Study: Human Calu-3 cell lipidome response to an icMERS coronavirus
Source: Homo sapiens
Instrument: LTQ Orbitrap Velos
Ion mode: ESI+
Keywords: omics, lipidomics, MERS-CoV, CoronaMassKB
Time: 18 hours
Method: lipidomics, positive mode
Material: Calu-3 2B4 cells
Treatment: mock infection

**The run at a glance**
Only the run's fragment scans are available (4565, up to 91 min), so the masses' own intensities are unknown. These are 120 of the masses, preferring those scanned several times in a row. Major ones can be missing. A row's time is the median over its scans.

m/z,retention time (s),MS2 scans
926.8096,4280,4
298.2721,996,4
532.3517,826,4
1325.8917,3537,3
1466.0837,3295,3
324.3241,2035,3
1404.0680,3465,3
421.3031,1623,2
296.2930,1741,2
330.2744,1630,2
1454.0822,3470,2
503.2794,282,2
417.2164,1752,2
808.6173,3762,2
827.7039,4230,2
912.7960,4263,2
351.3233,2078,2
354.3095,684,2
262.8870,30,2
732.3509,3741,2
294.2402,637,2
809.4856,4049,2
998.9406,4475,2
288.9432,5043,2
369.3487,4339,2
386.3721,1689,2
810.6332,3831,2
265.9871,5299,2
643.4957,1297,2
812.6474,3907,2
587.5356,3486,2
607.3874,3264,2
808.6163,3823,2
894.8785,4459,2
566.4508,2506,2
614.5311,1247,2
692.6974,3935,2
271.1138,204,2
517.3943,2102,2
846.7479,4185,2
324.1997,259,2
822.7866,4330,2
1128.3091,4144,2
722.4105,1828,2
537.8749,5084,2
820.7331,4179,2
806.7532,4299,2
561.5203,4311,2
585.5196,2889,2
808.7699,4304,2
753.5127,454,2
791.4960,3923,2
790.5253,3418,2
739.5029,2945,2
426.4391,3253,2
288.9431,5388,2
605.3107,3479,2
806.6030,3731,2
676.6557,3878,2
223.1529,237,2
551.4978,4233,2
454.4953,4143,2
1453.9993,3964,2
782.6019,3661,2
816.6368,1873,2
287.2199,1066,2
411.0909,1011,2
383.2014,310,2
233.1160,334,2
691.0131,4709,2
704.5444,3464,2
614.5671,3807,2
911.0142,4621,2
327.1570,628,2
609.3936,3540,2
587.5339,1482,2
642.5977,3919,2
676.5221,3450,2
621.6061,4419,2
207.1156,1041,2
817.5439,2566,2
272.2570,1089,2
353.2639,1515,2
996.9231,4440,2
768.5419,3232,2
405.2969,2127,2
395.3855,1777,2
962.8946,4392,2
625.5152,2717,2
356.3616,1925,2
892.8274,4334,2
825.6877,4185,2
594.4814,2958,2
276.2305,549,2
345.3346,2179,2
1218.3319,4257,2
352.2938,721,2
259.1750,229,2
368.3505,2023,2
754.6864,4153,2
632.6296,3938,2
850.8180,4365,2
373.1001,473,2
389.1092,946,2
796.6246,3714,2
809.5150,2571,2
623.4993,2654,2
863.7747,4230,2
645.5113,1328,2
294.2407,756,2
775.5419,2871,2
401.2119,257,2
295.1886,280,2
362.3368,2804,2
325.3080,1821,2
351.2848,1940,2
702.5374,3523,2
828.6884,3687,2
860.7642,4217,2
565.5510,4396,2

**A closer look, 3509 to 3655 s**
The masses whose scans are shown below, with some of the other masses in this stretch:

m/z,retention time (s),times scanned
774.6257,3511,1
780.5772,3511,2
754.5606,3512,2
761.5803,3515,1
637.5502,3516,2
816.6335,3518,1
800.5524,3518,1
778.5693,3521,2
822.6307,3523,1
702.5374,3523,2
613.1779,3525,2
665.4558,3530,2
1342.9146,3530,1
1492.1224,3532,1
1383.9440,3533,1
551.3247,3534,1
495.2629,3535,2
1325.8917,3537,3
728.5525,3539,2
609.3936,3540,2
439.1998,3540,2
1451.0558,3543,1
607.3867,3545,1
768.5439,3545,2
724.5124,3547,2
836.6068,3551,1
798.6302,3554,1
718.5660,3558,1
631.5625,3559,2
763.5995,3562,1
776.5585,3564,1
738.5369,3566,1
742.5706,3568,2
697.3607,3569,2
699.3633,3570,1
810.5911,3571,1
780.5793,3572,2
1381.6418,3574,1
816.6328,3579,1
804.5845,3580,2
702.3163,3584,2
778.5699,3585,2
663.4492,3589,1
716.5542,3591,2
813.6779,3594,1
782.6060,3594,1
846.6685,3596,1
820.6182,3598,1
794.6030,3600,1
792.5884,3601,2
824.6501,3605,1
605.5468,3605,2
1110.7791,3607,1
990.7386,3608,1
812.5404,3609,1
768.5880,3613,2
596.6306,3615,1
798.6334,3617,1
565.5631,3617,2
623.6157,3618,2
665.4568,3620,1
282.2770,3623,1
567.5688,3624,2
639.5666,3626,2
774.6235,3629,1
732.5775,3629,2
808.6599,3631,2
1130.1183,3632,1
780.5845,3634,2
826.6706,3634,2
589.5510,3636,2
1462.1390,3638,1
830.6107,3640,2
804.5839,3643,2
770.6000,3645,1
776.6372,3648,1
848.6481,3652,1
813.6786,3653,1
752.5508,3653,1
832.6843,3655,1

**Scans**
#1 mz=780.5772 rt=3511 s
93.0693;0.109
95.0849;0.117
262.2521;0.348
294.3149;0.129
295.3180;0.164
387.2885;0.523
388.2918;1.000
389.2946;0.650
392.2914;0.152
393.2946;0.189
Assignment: Ion formula probably C45H81NO7P+. What was isolated is the M+2 isotope of that ion. (p = 0.77)

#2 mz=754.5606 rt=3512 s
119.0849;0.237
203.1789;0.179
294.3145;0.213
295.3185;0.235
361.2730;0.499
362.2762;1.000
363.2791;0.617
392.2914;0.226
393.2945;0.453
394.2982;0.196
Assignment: Small ions: 119.0849 C9H11+.

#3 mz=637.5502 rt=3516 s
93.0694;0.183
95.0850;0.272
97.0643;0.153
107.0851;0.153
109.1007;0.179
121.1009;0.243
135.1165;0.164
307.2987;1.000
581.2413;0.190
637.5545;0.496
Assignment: Ion formula probably C43H73O3+.

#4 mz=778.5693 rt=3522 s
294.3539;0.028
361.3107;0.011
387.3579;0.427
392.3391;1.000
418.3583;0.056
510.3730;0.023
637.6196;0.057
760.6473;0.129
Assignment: The ion is C45H81NO7P+. (p = 0.98) Likely class: Glycerophospholipids. This scan alone may not settle the call.

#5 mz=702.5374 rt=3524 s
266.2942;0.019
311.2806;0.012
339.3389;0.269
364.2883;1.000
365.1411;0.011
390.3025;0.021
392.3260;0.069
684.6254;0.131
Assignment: A weak lead: PE 34:0, C39H78NO8P, [M+H-H2O]+. (p = 0.63)

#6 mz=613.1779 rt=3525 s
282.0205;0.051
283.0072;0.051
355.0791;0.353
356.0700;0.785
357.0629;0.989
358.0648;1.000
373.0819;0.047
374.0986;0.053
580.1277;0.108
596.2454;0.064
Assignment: Tentative formulas, best first: C33H29N2O10+, score 0.10.

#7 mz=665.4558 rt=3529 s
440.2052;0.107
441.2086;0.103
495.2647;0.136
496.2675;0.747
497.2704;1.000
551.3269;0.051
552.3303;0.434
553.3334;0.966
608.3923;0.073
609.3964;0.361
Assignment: Neutral losses: C4H8 to 609.3964. Ion formula probably C42H64O4P+. What was isolated is the M+2 isotope of that ion.

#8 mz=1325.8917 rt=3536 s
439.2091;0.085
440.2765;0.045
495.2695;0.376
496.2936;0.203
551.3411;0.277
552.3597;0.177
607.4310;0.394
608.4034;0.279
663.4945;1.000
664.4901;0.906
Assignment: Ion formula probably C84H127O8P2+. This ion alone may not settle the call. Much of the strong signal is not assigned to this ion.

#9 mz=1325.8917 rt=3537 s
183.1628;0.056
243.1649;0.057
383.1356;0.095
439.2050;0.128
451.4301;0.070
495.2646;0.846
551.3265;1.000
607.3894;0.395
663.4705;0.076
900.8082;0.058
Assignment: Ion formula probably C84H127O8P2+. This ion alone may not settle the call. Much of the strong signal is not assigned to this ion.

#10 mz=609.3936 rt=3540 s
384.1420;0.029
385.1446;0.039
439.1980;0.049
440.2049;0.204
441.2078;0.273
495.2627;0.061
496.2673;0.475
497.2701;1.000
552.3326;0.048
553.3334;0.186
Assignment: Neutral losses: C4H8 to 553.3334. Ion formula probably C38H56O4P+. What was isolated is the M+2 isotope of that ion.

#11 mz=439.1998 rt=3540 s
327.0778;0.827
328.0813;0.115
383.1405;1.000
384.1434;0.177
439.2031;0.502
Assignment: Neutral losses: C4H8 to 383.1405. Likely formula C26H31O4P ([M+H]+, ion C26H32O4P+). (p = 0.78)

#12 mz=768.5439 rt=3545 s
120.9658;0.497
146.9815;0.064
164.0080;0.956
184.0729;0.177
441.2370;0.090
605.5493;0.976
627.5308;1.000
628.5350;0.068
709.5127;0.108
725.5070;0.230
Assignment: The ion is C41H80NNaO8P+. (p = 0.97) Likely class: Glycerophospholipids.

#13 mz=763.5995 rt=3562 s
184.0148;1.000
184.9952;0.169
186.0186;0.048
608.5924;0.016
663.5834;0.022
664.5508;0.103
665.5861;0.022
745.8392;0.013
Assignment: A weak lead: PC 34:0, C42H84NO8P, [M+H]+. What was isolated is the M+1 isotope of that ion. (p = 0.59)

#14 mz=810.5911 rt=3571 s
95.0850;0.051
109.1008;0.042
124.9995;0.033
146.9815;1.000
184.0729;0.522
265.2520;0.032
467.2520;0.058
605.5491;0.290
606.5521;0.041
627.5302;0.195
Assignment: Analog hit: PC 34:1 | [M+Na]+ | delta +28.0313 | +C2H4. Likely C44H86NO8P, observed as [M+Na]+. Most simply C2H4 more (chain two carbons longer, or two methyls), position undetermined. The link is tentative.

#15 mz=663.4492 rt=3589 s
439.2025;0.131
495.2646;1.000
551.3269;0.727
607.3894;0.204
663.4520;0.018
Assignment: Neutral losses: C4H8 to 607.3894. [M+H]+ of C42H63O4P; probably Tris(2,4-di-tert-butylphenyl)phosphate, CC(C)(C)c1ccc(OP(=O)(Oc2ccc(C(C)(C)C)cc2C(C)(C)C)Oc2ccc(C(C)(C)C)cc2C(C)(C)C)c(C(C)(C)C)c1 or a near isomer. (p = 0.75). Likely class: Organic phosphoric acids and derivatives.
Chance of each structure for C42H63O4P [M+H]+:
- Tris(2,4-di-tert-butylphenyl)phosphate, CC(C)(C)c1ccc(OP(=O)(Oc2ccc(C(C)(C)C)cc2C(C)(C)C)Oc2ccc(C(C)(C)C)cc2C(C)(C)C)c(C(C)(C)C)c1: 40%
- tris(3,5-ditert-butylphenyl) phosphate, CC(C)(C)c1cc(OP(=O)(Oc2cc(C(C)(C)C)cc(C(C)(C)C)c2)Oc2cc(C(C)(C)C)cc(C(C)(C)C)c2)cc(C(C)(C)C)c1: 4%
- other: 56%

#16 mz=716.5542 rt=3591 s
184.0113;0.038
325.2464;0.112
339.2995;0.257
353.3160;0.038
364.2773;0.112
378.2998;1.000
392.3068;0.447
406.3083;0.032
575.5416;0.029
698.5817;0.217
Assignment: Likely formula C40H78NO7P ([M+H]+, ion C40H79NO7P+). (p = 0.91) Likely class: Glycerophospholipids. This scan alone may not settle the call.

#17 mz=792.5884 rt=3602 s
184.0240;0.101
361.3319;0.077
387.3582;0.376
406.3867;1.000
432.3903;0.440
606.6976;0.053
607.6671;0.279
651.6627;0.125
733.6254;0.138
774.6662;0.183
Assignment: Ion formula probably C46H83NO7P+. This scan alone may not settle the call. Much of the strong signal is not assigned to this ion.

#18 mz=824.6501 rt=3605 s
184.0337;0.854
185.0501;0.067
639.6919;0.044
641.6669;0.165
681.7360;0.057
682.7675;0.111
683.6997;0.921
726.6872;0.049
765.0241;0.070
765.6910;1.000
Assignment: Ion formula probably C48H91NO7P+. This scan alone may not settle the call.

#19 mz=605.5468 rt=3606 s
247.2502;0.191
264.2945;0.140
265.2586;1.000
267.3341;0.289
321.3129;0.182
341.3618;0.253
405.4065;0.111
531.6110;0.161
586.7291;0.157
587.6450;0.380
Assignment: The ion is C39H73O4+. This scan alone may not settle the call.

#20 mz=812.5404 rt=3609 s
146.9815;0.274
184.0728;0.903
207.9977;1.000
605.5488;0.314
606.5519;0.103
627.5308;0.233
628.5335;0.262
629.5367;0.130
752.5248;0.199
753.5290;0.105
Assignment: Neutral losses: C2H4O2 to 752.5248. Likely the lipid PS 38:4 (C44H78NO10P, [M+H]+). (p = 0.90)

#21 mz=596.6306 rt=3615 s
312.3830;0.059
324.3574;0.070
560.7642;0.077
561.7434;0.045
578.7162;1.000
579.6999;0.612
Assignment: Ion formula probably C39H82NO2+. This scan alone may not settle the call.

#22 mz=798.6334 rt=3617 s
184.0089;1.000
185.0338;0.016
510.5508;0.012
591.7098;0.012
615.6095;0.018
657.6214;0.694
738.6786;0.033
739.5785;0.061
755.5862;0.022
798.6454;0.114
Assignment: Ion formula probably C46H89NO7P+. This scan alone may not settle the call.

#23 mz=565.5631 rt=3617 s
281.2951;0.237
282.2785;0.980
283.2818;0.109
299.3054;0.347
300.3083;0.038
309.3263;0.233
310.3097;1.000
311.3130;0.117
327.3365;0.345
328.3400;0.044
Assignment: Assigned ions: 327.3365 C20H43N2O+, 310.3097 C20H40NO+, 299.3054 C18H39N2O+, 282.2785 C18H36NO+. [M+H]+ of C36H72N2O2; probably N-[2-(hexadecanoylamino)ethyl]octadecanamide, CCCCCCCCCCCCCCCCCC(=O)NCCNC(=O)CCCCCCCCCCCCCCC or a near isomer. (p = 0.73) Likely class: Fatty Acyls.

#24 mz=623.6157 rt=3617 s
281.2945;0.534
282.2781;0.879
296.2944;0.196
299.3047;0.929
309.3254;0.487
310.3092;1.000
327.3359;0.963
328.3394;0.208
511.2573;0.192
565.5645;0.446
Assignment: Ion formula probably C38H79N4O2+. This scan alone may not settle the call. (p = 0.72).
Chance of each structure for C38H78N4O2 [M+H]+:
- CCCCCCCCCCCCCCCC(=O)NCCNCCNCCNC(=O)CCCCCCCCCCCCCCC: 27%
- other: 73%

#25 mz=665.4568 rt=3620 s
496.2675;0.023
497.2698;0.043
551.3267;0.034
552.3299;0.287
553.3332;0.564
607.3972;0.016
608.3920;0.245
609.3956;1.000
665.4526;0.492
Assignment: Neutral losses: C4H8 to 609.3956. Tentative formulas, best first: C38H65O9+, score 0.54. Top candidate: [M+H]+ of C38H64O9.

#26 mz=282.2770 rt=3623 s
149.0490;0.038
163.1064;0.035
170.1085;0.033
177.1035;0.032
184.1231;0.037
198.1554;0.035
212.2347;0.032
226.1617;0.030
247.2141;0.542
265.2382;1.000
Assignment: The ion is C18H36NO+. This scan alone may not settle the call.

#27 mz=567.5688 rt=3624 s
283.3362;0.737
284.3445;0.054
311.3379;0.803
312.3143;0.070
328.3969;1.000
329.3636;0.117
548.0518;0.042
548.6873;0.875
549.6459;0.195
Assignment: Ion formula probably C36H73N2O2+. What was isolated is the M+2 isotope of that ion.

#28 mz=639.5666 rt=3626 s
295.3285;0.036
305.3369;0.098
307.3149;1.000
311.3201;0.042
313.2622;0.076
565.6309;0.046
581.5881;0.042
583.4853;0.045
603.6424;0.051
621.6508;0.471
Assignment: Ion formula probably C43H75O3+. This scan alone may not settle the call. Much of the strong signal is not assigned to this ion.

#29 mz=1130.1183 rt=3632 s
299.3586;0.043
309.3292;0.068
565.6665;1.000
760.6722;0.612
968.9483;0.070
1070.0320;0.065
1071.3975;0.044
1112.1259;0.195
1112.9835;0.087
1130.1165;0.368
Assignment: Ion formula probably C72H145N4O4+. This ion alone may not settle the call. Much of the strong signal is not assigned to this ion.

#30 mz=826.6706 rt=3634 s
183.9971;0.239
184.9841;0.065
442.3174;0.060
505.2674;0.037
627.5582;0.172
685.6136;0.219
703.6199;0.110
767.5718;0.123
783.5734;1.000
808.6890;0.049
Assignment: Ion formula probably C48H92NO9+. This scan alone may not settle the call. Much of the strong signal is not assigned to this ion.

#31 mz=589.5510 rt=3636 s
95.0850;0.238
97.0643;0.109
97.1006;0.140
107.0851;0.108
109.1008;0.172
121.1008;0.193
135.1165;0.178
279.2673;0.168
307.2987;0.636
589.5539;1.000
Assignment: Assigned ions: 307.2987 C21H39O+, 279.2673 C19H35O+, 135.1165 C10H15+, 121.1008 C9H13+, 109.1008 C8H13+, 95.0850 C7H11+. The ion is C39H73O3+. (p = 0.99)

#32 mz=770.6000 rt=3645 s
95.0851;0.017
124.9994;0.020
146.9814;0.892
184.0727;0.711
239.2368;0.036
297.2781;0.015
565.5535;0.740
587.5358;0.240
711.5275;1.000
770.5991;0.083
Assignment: Neutral losses: C3H9N to 711.5275. Ion formula probably C42H86NNaO7P+. (p = 0.78) Likely class: Glycerophospholipids. This scan alone may not settle the call.

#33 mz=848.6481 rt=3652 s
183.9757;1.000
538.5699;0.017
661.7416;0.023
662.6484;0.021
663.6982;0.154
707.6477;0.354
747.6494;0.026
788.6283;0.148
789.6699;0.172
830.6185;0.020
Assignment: Neutral losses: C2H4O2 to 788.6283. Likely formula C50H90NO7P ([M+H]+, ion C50H91NO7P+). This scan alone may not settle the call. (p = 0.75)

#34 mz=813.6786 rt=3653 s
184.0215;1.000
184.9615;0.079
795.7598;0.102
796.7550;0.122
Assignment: The ion is C47H94N2O6P+. This ion alone may not settle the call. Much of the strong signal is not assigned to this ion.

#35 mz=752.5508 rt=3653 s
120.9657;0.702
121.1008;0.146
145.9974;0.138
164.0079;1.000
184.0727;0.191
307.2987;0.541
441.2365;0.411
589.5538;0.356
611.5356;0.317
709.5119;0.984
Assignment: Neutral losses: C2H8NO4P to 611.5356. Ion formula probably C41H80NNaO7P+. (p = 0.89) Likely class: Glycerophospholipids. This ion alone may not settle the call.

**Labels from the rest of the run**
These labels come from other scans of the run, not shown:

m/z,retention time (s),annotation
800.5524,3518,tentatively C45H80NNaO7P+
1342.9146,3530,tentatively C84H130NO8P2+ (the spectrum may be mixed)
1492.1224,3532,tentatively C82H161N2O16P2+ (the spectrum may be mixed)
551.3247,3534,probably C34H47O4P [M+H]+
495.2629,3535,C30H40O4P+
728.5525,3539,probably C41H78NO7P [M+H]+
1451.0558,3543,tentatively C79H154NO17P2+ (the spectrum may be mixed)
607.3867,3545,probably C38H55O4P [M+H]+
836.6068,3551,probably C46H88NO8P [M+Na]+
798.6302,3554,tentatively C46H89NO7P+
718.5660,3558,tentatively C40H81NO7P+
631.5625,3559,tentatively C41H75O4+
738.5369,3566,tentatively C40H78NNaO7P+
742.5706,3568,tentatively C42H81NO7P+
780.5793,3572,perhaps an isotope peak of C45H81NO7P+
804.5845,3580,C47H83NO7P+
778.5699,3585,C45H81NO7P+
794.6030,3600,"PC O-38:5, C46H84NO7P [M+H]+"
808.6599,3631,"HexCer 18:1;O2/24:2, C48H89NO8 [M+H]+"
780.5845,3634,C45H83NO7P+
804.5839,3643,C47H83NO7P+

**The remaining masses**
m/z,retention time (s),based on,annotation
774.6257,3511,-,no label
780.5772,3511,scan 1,perhaps an isotope peak of C45H81NO7P+
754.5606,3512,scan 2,no label
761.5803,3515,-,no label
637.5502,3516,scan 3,tentatively C43H73O3+
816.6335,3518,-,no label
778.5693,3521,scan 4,probably C45H81NO7P+
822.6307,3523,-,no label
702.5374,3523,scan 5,"tentatively PE 34:0, C39H78NO8P [M+H-H2O]+"
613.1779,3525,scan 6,no label
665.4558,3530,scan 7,perhaps an isotope peak of C42H64O4P+
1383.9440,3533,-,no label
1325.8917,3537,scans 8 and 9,tentatively C84H127O8P2+ (the spectrum may be mixed)
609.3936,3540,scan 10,perhaps an isotope peak of C38H56O4P+
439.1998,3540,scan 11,probably C26H31O4P [M+H]+
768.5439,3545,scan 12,C41H80NNaO8P+
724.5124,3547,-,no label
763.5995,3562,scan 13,perhaps an isotope peak of C42H85NO8P+
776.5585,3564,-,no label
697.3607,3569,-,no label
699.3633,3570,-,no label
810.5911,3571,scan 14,probably C44H86NO8P [M+Na]+
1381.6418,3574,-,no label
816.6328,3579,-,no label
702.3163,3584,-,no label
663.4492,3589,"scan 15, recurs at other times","likely Tris(2,4-di-tert-butylphenyl)phosphate or an isomer, C42H63O4P [M+H]+, usually a lab contaminant (perhaps background, or a peak's tail)"
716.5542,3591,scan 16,probably C40H78NO7P [M+H]+
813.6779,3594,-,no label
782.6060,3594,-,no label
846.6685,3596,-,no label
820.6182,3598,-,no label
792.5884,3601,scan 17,tentatively C46H83NO7P+ (the spectrum may be mixed)
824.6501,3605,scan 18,tentatively C48H91NO7P+
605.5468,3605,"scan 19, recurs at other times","probably C39H73O4+ (perhaps background, or a peak's tail)"
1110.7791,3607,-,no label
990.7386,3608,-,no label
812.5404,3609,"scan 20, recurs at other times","likely PS 38:4, C44H78NO10P [M+H]+ (perhaps background, or a peak's tail)"
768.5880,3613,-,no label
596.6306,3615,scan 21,tentatively C39H82NO2+
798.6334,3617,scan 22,tentatively C46H89NO7P+
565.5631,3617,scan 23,"likely N-[2-(hexadecanoylamino)ethyl]octadecanamide or an isomer, C36H72N2O2 [M+H]+, usually a lab contaminant"
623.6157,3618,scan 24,tentatively C38H79N4O2+
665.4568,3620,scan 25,no label
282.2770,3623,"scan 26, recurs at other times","probably C18H36NO+ (perhaps background, or a peak's tail)"
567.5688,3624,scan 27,perhaps an isotope peak of C36H73N2O2+
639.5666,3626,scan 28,tentatively C43H75O3+ (the spectrum may be mixed)
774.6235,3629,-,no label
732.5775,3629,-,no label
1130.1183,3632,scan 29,tentatively C72H145N4O4+ (the spectrum may be mixed)
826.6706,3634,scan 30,tentatively C48H92NO9+ (the spectrum may be mixed)
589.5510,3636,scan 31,C39H73O3+
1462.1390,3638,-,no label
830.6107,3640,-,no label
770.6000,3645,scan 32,tentatively C42H86NNaO7P+
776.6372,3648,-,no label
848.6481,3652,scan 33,probably C50H90NO7P [M+H]+
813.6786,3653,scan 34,probably C47H94N2O6P+ (the spectrum may be mixed)
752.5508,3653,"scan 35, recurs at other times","tentatively C41H80NNaO7P+ (perhaps background, or a peak's tail)"
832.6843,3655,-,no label